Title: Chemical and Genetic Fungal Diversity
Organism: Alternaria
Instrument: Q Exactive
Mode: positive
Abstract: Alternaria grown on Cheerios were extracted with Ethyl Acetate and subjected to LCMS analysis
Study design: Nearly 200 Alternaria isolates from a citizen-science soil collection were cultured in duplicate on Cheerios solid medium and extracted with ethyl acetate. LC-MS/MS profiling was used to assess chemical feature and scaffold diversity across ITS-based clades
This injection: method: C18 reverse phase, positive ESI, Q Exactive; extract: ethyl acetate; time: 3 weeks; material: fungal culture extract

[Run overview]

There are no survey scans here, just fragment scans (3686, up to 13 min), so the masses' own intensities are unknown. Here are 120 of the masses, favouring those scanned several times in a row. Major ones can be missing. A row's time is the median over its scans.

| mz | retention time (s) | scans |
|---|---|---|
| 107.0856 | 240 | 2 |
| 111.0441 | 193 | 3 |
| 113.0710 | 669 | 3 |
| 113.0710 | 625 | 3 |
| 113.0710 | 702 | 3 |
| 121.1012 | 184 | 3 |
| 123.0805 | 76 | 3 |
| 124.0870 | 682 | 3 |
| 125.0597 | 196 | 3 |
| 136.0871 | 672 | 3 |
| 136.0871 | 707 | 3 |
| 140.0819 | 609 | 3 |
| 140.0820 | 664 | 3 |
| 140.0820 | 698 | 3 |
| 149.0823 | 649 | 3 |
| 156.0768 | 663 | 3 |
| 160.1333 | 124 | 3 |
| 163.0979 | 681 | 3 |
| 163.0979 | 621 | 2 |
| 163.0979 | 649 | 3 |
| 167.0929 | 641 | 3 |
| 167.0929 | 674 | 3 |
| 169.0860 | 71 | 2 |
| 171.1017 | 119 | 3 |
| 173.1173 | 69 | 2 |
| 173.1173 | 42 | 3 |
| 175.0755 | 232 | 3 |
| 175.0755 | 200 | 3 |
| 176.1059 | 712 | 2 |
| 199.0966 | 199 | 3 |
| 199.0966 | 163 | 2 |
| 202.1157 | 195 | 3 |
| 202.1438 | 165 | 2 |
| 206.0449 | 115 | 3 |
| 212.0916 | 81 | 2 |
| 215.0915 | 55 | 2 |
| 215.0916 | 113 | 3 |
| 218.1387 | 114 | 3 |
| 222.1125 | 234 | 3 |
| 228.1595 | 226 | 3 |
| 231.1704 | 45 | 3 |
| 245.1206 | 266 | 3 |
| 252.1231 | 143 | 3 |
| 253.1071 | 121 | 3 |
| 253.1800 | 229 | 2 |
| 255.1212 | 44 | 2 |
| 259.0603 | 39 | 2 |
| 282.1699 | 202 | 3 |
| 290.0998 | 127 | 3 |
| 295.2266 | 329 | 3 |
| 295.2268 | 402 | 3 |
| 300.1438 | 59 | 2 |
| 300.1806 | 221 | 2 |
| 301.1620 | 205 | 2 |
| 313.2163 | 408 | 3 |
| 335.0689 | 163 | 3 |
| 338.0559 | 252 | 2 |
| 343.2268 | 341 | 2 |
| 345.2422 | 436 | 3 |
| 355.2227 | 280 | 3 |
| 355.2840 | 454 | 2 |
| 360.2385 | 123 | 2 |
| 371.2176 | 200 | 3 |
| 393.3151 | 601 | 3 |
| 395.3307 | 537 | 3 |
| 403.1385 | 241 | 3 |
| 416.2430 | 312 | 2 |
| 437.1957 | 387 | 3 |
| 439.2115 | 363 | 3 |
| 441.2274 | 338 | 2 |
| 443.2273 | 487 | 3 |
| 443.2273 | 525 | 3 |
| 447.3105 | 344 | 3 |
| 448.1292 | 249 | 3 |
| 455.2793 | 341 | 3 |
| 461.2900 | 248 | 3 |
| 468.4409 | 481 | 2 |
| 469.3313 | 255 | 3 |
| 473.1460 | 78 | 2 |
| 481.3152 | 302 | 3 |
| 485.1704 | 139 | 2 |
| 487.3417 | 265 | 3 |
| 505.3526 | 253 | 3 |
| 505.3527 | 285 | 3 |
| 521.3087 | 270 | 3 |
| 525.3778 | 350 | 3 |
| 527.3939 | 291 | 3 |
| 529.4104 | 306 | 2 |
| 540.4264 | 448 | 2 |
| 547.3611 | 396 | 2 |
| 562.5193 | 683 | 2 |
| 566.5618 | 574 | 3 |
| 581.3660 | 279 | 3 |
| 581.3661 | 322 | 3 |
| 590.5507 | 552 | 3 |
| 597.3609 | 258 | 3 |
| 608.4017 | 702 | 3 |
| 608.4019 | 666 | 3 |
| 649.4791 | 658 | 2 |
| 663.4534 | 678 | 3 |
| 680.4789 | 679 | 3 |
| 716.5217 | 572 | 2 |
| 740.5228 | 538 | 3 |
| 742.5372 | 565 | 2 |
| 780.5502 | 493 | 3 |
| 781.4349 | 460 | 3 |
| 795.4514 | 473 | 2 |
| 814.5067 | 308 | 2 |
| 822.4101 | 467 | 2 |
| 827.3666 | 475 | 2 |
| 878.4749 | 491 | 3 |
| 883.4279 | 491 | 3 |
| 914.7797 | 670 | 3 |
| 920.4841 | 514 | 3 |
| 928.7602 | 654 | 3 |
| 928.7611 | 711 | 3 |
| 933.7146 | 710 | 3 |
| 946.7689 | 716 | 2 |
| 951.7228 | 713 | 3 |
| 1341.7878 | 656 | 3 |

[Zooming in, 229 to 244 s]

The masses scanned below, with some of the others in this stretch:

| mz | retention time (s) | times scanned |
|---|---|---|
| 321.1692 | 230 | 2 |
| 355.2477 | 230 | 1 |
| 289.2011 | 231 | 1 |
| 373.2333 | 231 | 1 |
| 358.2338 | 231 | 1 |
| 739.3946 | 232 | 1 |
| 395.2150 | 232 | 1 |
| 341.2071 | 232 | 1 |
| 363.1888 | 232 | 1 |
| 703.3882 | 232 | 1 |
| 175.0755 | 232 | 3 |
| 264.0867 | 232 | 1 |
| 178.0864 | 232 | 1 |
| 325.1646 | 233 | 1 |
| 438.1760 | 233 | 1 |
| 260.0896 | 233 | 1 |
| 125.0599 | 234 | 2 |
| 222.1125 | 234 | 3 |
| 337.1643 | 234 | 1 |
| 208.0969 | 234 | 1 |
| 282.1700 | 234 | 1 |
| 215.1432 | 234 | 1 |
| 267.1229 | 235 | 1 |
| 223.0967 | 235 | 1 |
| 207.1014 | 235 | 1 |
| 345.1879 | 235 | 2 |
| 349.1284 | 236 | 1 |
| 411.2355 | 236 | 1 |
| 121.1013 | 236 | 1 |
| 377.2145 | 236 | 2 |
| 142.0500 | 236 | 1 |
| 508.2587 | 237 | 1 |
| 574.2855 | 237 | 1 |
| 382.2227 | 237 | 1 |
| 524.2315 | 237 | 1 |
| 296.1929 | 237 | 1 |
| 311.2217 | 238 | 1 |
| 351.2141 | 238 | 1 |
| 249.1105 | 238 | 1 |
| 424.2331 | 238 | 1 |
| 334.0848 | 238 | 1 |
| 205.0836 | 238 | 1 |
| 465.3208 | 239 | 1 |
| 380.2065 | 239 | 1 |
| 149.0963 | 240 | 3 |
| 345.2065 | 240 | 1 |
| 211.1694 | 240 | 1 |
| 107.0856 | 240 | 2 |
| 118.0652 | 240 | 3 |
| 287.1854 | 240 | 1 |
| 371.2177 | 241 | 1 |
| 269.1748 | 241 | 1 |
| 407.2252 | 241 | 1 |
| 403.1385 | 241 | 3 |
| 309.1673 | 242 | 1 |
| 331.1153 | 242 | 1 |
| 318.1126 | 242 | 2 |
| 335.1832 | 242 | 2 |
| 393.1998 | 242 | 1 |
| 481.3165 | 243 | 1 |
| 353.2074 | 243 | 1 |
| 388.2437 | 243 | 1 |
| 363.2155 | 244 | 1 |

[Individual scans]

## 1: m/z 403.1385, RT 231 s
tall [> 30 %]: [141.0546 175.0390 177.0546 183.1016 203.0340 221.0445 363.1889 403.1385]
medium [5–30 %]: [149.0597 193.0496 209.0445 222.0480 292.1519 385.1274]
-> C21H23O8+; most likely C21H22O8 as [M+H]+. No structure assigned.
Peak assignments: 141.0546 C7H9O3+ | 149.0597 C9H9O2+ | 175.0390 C10H7O3+ | 177.0546 C10H9O3+ | 183.1016 C10H15O3+ | 193.0496 C10H9O4+ | 203.0340 C11H7O4+ | 209.0445 C10H9O5+ | 221.0445 C11H9O5+ | 385.1274 C21H21O7+ | 403.1385 C21H23O8+ (precursor)

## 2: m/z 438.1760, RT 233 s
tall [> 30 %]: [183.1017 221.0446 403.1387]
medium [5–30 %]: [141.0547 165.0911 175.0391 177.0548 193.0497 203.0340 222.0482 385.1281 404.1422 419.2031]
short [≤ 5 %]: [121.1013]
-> C21H28NO9+; most likely C21H24O9 as [M+NH4]+. No structure assigned.
Peak assignments: 141.0547 C7H9O3+ | 165.0911 C10H13O2+ | 175.0391 C10H7O3+ | 177.0548 C10H9O3+ | 183.1017 C10H15O3+ | 193.0497 C10H9O4+ | 203.0340 C11H7O4+ | 221.0446 C11H9O5+ | 385.1281 C21H21O7+ | 403.1387 C21H23O8+

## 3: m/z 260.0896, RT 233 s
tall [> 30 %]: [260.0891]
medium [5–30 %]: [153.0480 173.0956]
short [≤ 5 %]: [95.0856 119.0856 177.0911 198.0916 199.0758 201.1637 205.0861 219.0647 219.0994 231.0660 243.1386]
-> Ion formula C12H15NNaO4+; adduct and structure open. Another ion of the same compound would help confirm this.
Peak assignments: 95.0856 C7H11+ | 119.0856 C9H11+ | 173.0956 C12H13O+ | 177.0911 C11H13O2+ | 205.0861 C12H13O3+ | 219.0647 C12H11O4+ | 260.0891 C12H15NNaO4+ (precursor)

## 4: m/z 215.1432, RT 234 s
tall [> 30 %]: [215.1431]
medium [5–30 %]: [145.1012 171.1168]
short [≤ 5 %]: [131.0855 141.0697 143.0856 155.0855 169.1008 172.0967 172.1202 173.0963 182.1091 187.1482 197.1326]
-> Ion formula C15H19O+; adduct and structure open. This scan alone may not settle the call.
Peak assignments: 131.0855 C10H11+ | 141.0697 C11H9+ | 143.0856 C11H11+ | 145.1012 C11H13+ | 155.0855 C12H11+ | 169.1008 C13H13+ | 171.1168 C13H15+ | 173.0963 C12H13O+ | 187.1482 C14H19+ | 197.1326 C15H17+ | 215.1431 C15H19O+ (precursor)

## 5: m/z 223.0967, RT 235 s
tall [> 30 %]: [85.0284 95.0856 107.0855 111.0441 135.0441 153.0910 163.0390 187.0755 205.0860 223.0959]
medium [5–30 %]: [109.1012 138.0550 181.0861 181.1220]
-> Ion formula C12H15O4+; adduct and structure open.
Peak assignments: 85.0284 C4H5O2+ | 95.0856 C7H11+ | 107.0855 C8H11+ | 109.1012 C8H13+ | 111.0441 C6H7O2+ | 135.0441 C8H7O2+ | 153.0910 C9H13O2+ | 163.0390 C9H7O3+ | 181.0861 C10H13O3+ | 187.0755 C12H11O2+ | 205.0860 C12H13O3+ | 223.0959 C12H15O4+ (precursor)

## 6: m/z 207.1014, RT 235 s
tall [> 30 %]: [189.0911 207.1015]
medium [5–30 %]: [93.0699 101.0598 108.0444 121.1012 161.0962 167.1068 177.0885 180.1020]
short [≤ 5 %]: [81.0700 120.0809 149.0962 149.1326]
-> Precursor loses H2O to 189.0911, CH2O2 to 161.0962. Fragments with one fitting formula: 167.1068 C10H15O2+, 149.0962 C10H13O+, 101.0598 C5H9O2+, 93.0699 C7H9+, 81.0700 C6H9+.

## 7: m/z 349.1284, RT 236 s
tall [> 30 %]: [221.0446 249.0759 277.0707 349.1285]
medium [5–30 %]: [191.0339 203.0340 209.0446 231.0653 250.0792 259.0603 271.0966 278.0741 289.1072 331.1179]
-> Ion formula C18H21O7+; adduct and structure open.
Peak assignments: 191.0339 C10H7O4+ | 203.0340 C11H7O4+ | 209.0446 C10H9O5+ | 221.0446 C11H9O5+ | 231.0653 C13H11O4+ | 249.0759 C13H13O5+ | 259.0603 C14H11O5+ | 271.0966 C16H15O4+ | 277.0707 C14H13O6+ | 289.1072 C16H17O5+ | 331.1179 C18H19O6+ | 349.1285 C18H21O7+ (precursor)

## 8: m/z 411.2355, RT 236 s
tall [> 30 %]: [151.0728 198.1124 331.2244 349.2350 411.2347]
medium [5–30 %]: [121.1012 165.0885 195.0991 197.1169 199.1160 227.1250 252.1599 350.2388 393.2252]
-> Precursor loses H2O to 393.2252.

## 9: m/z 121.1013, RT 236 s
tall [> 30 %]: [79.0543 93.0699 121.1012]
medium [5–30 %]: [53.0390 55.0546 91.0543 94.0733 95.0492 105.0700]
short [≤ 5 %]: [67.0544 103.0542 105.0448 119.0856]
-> Ion formula C9H13+; adduct and structure open.
Peak assignments: 53.0390 C4H5+ | 55.0546 C4H7+ | 67.0544 C5H7+ | 79.0543 C6H7+ | 91.0543 C7H7+ | 93.0699 C7H9+ | 105.0700 C8H9+

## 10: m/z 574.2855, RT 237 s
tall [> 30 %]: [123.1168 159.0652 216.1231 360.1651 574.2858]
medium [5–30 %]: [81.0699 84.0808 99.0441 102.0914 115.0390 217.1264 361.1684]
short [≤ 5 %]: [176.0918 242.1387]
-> Best ion formula, uncertain: C27H44NO12+.
Peak assignments: 81.0699 C6H9+ | 84.0808 C5H10N+ | 99.0441 C5H7O2+ | 102.0914 C5H12NO+ | 115.0390 C5H7O3+ | 123.1168 C9H15+ | 159.0652 C7H11O4+ | 176.0918 C7H14NO4+ | 216.1231 C10H18NO4+ | 242.1387 C12H20NO4+ | 360.1651 C16H26NO8+ | 574.2858 C27H44NO12+ (precursor)

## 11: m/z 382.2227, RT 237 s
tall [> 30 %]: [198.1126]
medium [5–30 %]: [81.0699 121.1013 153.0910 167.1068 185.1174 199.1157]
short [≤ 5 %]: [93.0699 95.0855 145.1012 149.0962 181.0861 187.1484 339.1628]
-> Ion formula C20H32NO6+; adduct and structure open.
Peak assignments: 81.0699 C6H9+ | 95.0855 C7H11+ | 149.0962 C10H13O+ | 153.0910 C9H13O2+ | 167.1068 C10H15O2+ | 181.0861 C10H13O3+ | 185.1174 C10H17O3+ | 198.1126 C10H16NO3+

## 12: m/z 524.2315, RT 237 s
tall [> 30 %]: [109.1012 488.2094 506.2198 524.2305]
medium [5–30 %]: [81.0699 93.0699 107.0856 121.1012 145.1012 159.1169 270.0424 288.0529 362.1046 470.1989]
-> Precursor loses 2 H2O to 488.2094, 3 H2O to 470.1989. Fragments with one fitting formula: 159.1169 C12H15+, 145.1012 C11H13+, 109.1012 C8H13+, 107.0856 C8H11+, 93.0699 C7H9+, 81.0699 C6H9+.

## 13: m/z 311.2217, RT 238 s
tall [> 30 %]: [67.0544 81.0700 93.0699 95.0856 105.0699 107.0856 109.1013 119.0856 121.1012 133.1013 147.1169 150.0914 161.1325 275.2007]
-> Ion formula C18H31O4+; adduct and structure open.
Peak assignments: 67.0544 C5H7+ | 81.0700 C6H9+ | 93.0699 C7H9+ | 95.0856 C7H11+ | 105.0699 C8H9+ | 107.0856 C8H11+ | 109.1013 C8H13+ | 119.0856 C9H11+ | 133.1013 C10H13+ | 147.1169 C11H15+ | 161.1325 C12H17+ | 275.2007 C18H27O2+

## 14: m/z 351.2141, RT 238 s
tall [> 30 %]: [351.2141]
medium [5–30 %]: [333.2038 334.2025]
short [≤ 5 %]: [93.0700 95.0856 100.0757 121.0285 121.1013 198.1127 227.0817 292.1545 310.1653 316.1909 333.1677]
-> Best ion formula, uncertain: C18H32NaO5+. This scan alone may not settle the call.

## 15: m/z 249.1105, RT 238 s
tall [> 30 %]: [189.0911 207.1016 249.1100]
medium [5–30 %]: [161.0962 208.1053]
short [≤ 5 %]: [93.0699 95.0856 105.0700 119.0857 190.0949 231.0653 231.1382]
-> Best ion formula, uncertain: C12H18NaO4+. This scan alone may not settle the call.
Peak assignments: 161.0962 C11H13O+ | 189.0911 C12H13O2+ | 207.1016 C12H15O3+ | 249.1100 C12H18NaO4+ (precursor)

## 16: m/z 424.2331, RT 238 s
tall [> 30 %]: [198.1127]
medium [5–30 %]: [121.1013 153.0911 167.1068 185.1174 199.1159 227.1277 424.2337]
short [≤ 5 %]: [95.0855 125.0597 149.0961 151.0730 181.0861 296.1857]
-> Best ion formula, uncertain: C22H34NO7+. Another ion of the same compound would help confirm this.
Peak assignments: 153.0911 C9H13O2+ | 167.1068 C10H15O2+ | 185.1174 C10H17O3+ | 198.1127 C10H16NO3+ | 227.1277 C12H19O4+ | 424.2337 C22H34NO7+ (precursor)

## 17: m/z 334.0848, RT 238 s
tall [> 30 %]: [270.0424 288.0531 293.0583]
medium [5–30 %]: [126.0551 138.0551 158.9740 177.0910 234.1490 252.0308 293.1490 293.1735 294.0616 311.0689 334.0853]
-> Fragments with one fitting formula: 138.0551 C7H8NO2+, 126.0551 C6H8NO2+.

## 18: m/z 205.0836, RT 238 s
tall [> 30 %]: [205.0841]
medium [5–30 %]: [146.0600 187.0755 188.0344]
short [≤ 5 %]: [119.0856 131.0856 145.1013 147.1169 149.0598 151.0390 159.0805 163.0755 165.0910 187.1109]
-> Best ion formula, uncertain: C10H14NaO3+. This spectrum alone may not be enough to confirm it.

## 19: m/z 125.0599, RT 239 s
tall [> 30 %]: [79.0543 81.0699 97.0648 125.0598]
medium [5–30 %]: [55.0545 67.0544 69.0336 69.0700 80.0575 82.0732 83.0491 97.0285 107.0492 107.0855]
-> Ion formula C7H9O2+; adduct and structure open.
Peak assignments: 55.0545 C4H7+ | 67.0544 C5H7+ | 69.0336 C4H5O+ | 69.0700 C5H9+ | 79.0543 C6H7+ | 81.0699 C6H9+ | 83.0491 C5H7O+ | 97.0285 C5H5O2+ | 97.0648 C6H9O+ | 107.0492 C7H7O+ | 125.0598 C7H9O2+ (precursor)

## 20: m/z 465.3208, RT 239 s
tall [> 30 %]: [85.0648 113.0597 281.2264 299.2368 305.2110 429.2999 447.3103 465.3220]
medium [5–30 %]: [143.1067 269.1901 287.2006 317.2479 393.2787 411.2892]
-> Ion formula C27H45O6+; adduct and structure open. Class: Steroids and steroid derivatives.
Peak assignments: 85.0648 C5H9O+ | 113.0597 C6H9O2+ | 143.1067 C8H15O2+ | 287.2006 C19H27O2+ | 299.2368 C21H31O+ | 305.2110 C19H29O3+ | 317.2479 C21H33O2+ | 393.2787 C27H37O2+ | 411.2892 C27H39O3+ | 429.2999 C27H41O4+ | 447.3103 C27H43O5+ | 465.3220 C27H45O6+ (precursor)

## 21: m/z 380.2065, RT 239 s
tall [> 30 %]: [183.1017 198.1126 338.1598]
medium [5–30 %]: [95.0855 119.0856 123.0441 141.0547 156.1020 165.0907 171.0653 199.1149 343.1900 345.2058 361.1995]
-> Best ion formula, uncertain: C20H30NO6+.
Peak assignments: 95.0855 C7H11+ | 119.0856 C9H11+ | 123.0441 C7H7O2+ | 141.0547 C7H9O3+ | 156.1020 C8H14NO2+ | 165.0907 C10H13O2+ | 171.0653 C8H11O4+ | 183.1017 C10H15O3+ | 198.1126 C10H16NO3+ | 338.1598 C17H24NO6+

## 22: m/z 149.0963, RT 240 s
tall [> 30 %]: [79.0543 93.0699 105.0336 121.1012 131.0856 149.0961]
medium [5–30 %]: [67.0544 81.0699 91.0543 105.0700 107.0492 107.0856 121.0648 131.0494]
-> Ion formula C10H13O+; adduct and structure open.
Peak assignments: 67.0544 C5H7+ | 79.0543 C6H7+ | 81.0699 C6H9+ | 91.0543 C7H7+ | 93.0699 C7H9+ | 105.0336 C7H5O+ | 105.0700 C8H9+ | 107.0492 C7H7O+ | 107.0856 C8H11+ | 121.0648 C8H9O+ | 131.0856 C10H11+ | 149.0961 C10H13O+ (precursor)

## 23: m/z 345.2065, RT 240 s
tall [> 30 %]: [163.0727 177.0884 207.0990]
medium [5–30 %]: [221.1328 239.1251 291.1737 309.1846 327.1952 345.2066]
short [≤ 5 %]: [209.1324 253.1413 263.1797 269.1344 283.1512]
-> Ion formula C21H29O4+; adduct and structure open. This scan alone may not settle the call. Some main peaks are unassigned, so the spectrum may be mixed.

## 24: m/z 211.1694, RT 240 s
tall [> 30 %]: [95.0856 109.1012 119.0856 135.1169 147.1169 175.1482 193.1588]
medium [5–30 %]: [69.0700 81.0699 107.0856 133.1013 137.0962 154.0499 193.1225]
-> C13H23O2+; most likely C13H22O2 as [M+H]+. No structure assigned.
Peak assignments: 69.0700 C5H9+ | 81.0699 C6H9+ | 95.0856 C7H11+ | 107.0856 C8H11+ | 109.1012 C8H13+ | 133.1013 C10H13+ | 135.1169 C10H15+ | 137.0962 C9H13O+ | 147.1169 C11H15+ | 175.1482 C13H19+ | 193.1588 C13H21O+

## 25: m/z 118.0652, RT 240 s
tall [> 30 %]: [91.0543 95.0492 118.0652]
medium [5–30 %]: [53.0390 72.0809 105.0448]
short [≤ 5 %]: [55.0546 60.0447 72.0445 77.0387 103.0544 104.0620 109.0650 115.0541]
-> Ion formula C8H8N+; adduct and structure open.

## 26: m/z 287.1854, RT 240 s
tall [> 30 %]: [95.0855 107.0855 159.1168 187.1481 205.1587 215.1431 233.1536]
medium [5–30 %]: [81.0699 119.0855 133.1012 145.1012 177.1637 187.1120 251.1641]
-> C15H27O5+; most likely C15H26O5 as [M+H]+. No structure assigned.
Peak assignments: 81.0699 C6H9+ | 95.0855 C7H11+ | 107.0855 C8H11+ | 119.0855 C9H11+ | 133.1012 C10H13+ | 145.1012 C11H13+ | 159.1168 C12H15+ | 177.1637 C13H21+ | 187.1120 C13H15O+ | 187.1481 C14H19+ | 205.1587 C14H21O+ | 215.1431 C15H19O+ | 233.1536 C15H21O2+ | 251.1641 C15H23O3+

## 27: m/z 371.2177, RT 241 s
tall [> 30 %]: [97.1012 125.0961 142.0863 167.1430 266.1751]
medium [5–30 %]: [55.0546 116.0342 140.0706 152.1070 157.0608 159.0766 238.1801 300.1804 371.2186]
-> Best ion formula, uncertain: C18H31N2O6+. Another ion of the same compound would help confirm this.
Peak assignments: 55.0546 C4H7+ | 97.1012 C7H13+ | 116.0342 C4H6NO3+ | 125.0961 C8H13O+ | 140.0706 C7H10NO2+ | 142.0863 C7H12NO2+ | 152.1070 C9H14NO+ | 157.0608 C6H9N2O3+ | 159.0766 C6H11N2O3+ | 167.1430 C11H19O+ | 238.1801 C14H24NO2+ | 266.1751 C15H24NO3+ | 300.1804 C15H26NO5+ | 371.2186 C18H31N2O6+ (precursor)

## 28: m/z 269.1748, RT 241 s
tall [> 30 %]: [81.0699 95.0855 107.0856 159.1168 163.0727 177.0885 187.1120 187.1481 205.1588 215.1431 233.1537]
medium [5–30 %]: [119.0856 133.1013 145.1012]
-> Elutes with scan 26, and together they fit one molecule, C15H26O5, as [M+H]+ there and [M+H-H2O]+ here. That would make the ion C15H25O4+.
Peak assignments: 81.0699 C6H9+ | 95.0855 C7H11+ | 107.0856 C8H11+ | 119.0856 C9H11+ | 133.1013 C10H13+ | 145.1012 C11H13+ | 159.1168 C12H15+ | 187.1120 C13H15O+ | 187.1481 C14H19+ | 205.1588 C14H21O+ | 215.1431 C15H19O+ | 233.1537 C15H21O2+

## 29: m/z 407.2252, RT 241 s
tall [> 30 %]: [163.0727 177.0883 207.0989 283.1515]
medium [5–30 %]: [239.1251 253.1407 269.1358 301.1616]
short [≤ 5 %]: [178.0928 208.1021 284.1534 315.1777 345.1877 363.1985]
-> C15H31N6O7+; most likely C15H30N6O7 as [M+H]+. No structure assigned.
Chance of each structure for C15H30N6O7 [M+H]+: COCOCN(COC)c1nc(N(CO)COC)nc(N(COC)COC)n1 49% | something else 51%
Peak assignments: 163.0727 C6H7N6+ | 177.0883 C7H9N6+ | 207.0989 C8H11N6O+ | 301.1616 C11H21N6O4+

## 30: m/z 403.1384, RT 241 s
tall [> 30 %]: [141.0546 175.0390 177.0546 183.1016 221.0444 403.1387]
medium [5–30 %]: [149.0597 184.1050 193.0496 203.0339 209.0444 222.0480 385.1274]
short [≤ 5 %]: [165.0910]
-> C21H23O8+; most likely C21H22O8 as [M+H]+. No structure assigned.
Peak assignments: 141.0546 C7H9O3+ | 149.0597 C9H9O2+ | 165.0910 C10H13O2+ | 175.0390 C10H7O3+ | 177.0546 C10H9O3+ | 183.1016 C10H15O3+ | 193.0496 C10H9O4+ | 203.0339 C11H7O4+ | 209.0444 C10H9O5+ | 221.0444 C11H9O5+ | 385.1274 C21H21O7+ | 403.1387 C21H23O8+ (precursor)

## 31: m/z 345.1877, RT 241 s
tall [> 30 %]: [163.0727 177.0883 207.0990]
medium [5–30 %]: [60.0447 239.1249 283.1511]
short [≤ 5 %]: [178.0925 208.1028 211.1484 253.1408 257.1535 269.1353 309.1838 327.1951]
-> Best ion formula, uncertain: C13H25N6O5+. Another ion of the same compound would help confirm this.
Peak assignments: 60.0447 C2H6NO+ | 163.0727 C6H7N6+ | 177.0883 C7H9N6+ | 239.1249 C9H15N6O2+ | 253.1408 C10H17N6O2+ | 269.1353 C10H17N6O3+ | 283.1511 C11H19N6O3+

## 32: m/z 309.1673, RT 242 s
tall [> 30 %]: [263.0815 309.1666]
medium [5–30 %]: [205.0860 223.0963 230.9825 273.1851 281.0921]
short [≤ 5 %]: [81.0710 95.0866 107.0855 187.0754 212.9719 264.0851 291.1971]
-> Comes out with scan 26, and together they fit one molecule, C15H26O5, as [M+H]+ there and [M+Na]+ here. The ion is then C15H26NaO5+.

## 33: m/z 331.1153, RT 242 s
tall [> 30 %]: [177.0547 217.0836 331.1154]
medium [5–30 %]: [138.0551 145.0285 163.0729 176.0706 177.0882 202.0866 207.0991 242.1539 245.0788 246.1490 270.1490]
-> Best ion formula, uncertain: C16H20NaO6+.
Peak assignments: 145.0285 C9H5O2+ | 163.0729 C8H12NaO2+ | 177.0547 C10H9O3+ | 177.0882 C9H14NaO2+ | 207.0991 C10H16NaO3+ | 217.0836 C11H14NaO3+ | 245.0788 C12H14NaO4+ | 331.1154 C16H20NaO6+ (precursor)

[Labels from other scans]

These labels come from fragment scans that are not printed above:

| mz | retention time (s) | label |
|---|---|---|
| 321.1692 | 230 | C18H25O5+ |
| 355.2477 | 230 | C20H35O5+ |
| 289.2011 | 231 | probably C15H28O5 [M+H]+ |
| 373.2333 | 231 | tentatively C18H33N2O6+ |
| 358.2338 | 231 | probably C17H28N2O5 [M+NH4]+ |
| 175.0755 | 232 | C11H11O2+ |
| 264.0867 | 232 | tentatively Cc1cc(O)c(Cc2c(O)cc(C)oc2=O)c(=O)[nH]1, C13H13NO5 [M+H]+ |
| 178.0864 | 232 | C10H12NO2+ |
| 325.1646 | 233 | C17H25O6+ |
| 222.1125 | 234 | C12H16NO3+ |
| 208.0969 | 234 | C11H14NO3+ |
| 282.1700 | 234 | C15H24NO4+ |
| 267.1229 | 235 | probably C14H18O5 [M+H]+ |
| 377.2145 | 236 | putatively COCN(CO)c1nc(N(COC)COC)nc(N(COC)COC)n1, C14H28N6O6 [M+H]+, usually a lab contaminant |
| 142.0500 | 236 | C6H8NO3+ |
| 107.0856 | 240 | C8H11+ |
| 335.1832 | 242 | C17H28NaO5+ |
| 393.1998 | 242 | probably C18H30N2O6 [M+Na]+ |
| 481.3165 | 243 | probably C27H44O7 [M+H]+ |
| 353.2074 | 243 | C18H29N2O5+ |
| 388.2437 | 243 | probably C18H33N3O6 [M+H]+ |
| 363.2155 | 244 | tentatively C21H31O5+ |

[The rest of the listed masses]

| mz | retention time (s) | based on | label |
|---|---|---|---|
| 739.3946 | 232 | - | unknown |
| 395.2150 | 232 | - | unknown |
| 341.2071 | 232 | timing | probably [M+H]+ of the molecule that gives 358.2338 (C17H28N2O5) |
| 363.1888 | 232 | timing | probably [M+Na]+ of the molecule that gives 358.2338 (C17H28N2O5) |
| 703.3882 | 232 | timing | probably [2M+Na]+ of the molecule that gives 358.2338 (C17H28N2O5) |
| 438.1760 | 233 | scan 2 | probably C21H24O9 [M+NH4]+ |
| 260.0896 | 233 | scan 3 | probably C12H15NNaO4+ |
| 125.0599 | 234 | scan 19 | C7H9O2+ |
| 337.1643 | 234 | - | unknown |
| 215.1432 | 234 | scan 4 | probably C15H19O+ |
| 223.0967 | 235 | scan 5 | C12H15O4+ |
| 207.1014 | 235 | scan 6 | unknown |
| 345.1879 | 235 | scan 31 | tentatively C13H25N6O5+ |
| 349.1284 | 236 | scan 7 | C18H21O7+ |
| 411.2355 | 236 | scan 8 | unknown |
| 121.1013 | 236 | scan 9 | C9H13+ |
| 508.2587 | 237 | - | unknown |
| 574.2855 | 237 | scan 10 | tentatively C27H44NO12+ |
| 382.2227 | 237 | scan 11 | C20H32NO6+ |
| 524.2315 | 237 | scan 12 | unknown |
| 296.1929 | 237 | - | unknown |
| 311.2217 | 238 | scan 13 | C18H31O4+ |
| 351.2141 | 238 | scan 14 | tentatively C18H32NaO5+ |
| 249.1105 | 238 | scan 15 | tentatively C12H18NaO4+ |
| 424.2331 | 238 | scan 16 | tentatively C22H34NO7+ |
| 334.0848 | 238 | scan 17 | unknown |
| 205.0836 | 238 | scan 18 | tentatively C10H14NaO3+ |
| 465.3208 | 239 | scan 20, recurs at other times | C27H45O6+ (perhaps background, or a peak's tail) |
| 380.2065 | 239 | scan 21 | tentatively C20H30NO6+ |
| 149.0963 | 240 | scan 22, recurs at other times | C10H13O+ (perhaps background, or a peak's tail) |
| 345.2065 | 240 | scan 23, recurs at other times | probably C21H29O4+ (the spectrum may be mixed) (perhaps background, or a peak's tail) |
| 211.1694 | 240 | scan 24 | probably C13H22O2 [M+H]+ |
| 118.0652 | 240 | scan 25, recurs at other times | probably C8H8N+ (perhaps background, or a peak's tail) |
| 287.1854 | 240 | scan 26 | probably C15H26O5 [M+H]+ |
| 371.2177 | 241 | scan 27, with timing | probably [M+H-NH3]+ of the molecule that gives 388.2437 (C18H33N3O6) |
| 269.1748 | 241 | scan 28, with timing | probably [M+H-H2O]+ of the molecule that gives 287.1854 (C15H26O5) |
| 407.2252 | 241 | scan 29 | probably C15H30N6O7 [M+H]+ |
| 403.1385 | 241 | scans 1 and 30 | probably C21H22O8 [M+H]+ |
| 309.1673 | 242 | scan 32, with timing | probably [M+Na]+ of the molecule that gives 287.1854 (C15H26O5) |
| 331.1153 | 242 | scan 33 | tentatively C16H20NaO6+ |
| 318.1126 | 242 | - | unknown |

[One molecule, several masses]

- At 231 s, 4 masses probably come from one molecule, C17H28N2O5: 358.2338 [M+NH4]+, 341.2071 [M+H]+, 363.1888 [M+Na]+ and 703.3882 [2M+Na]+.
- At 240 s, 3 masses probably come from one molecule, C15H26O5: 287.1854 [M+H]+, 309.1673 [M+Na]+ and 269.1748 [M+H-H2O]+.
- At 243 s, 2 masses probably come from one molecule, C18H33N3O6: 388.2437 [M+H]+ and 371.2177 [M+H-NH3]+.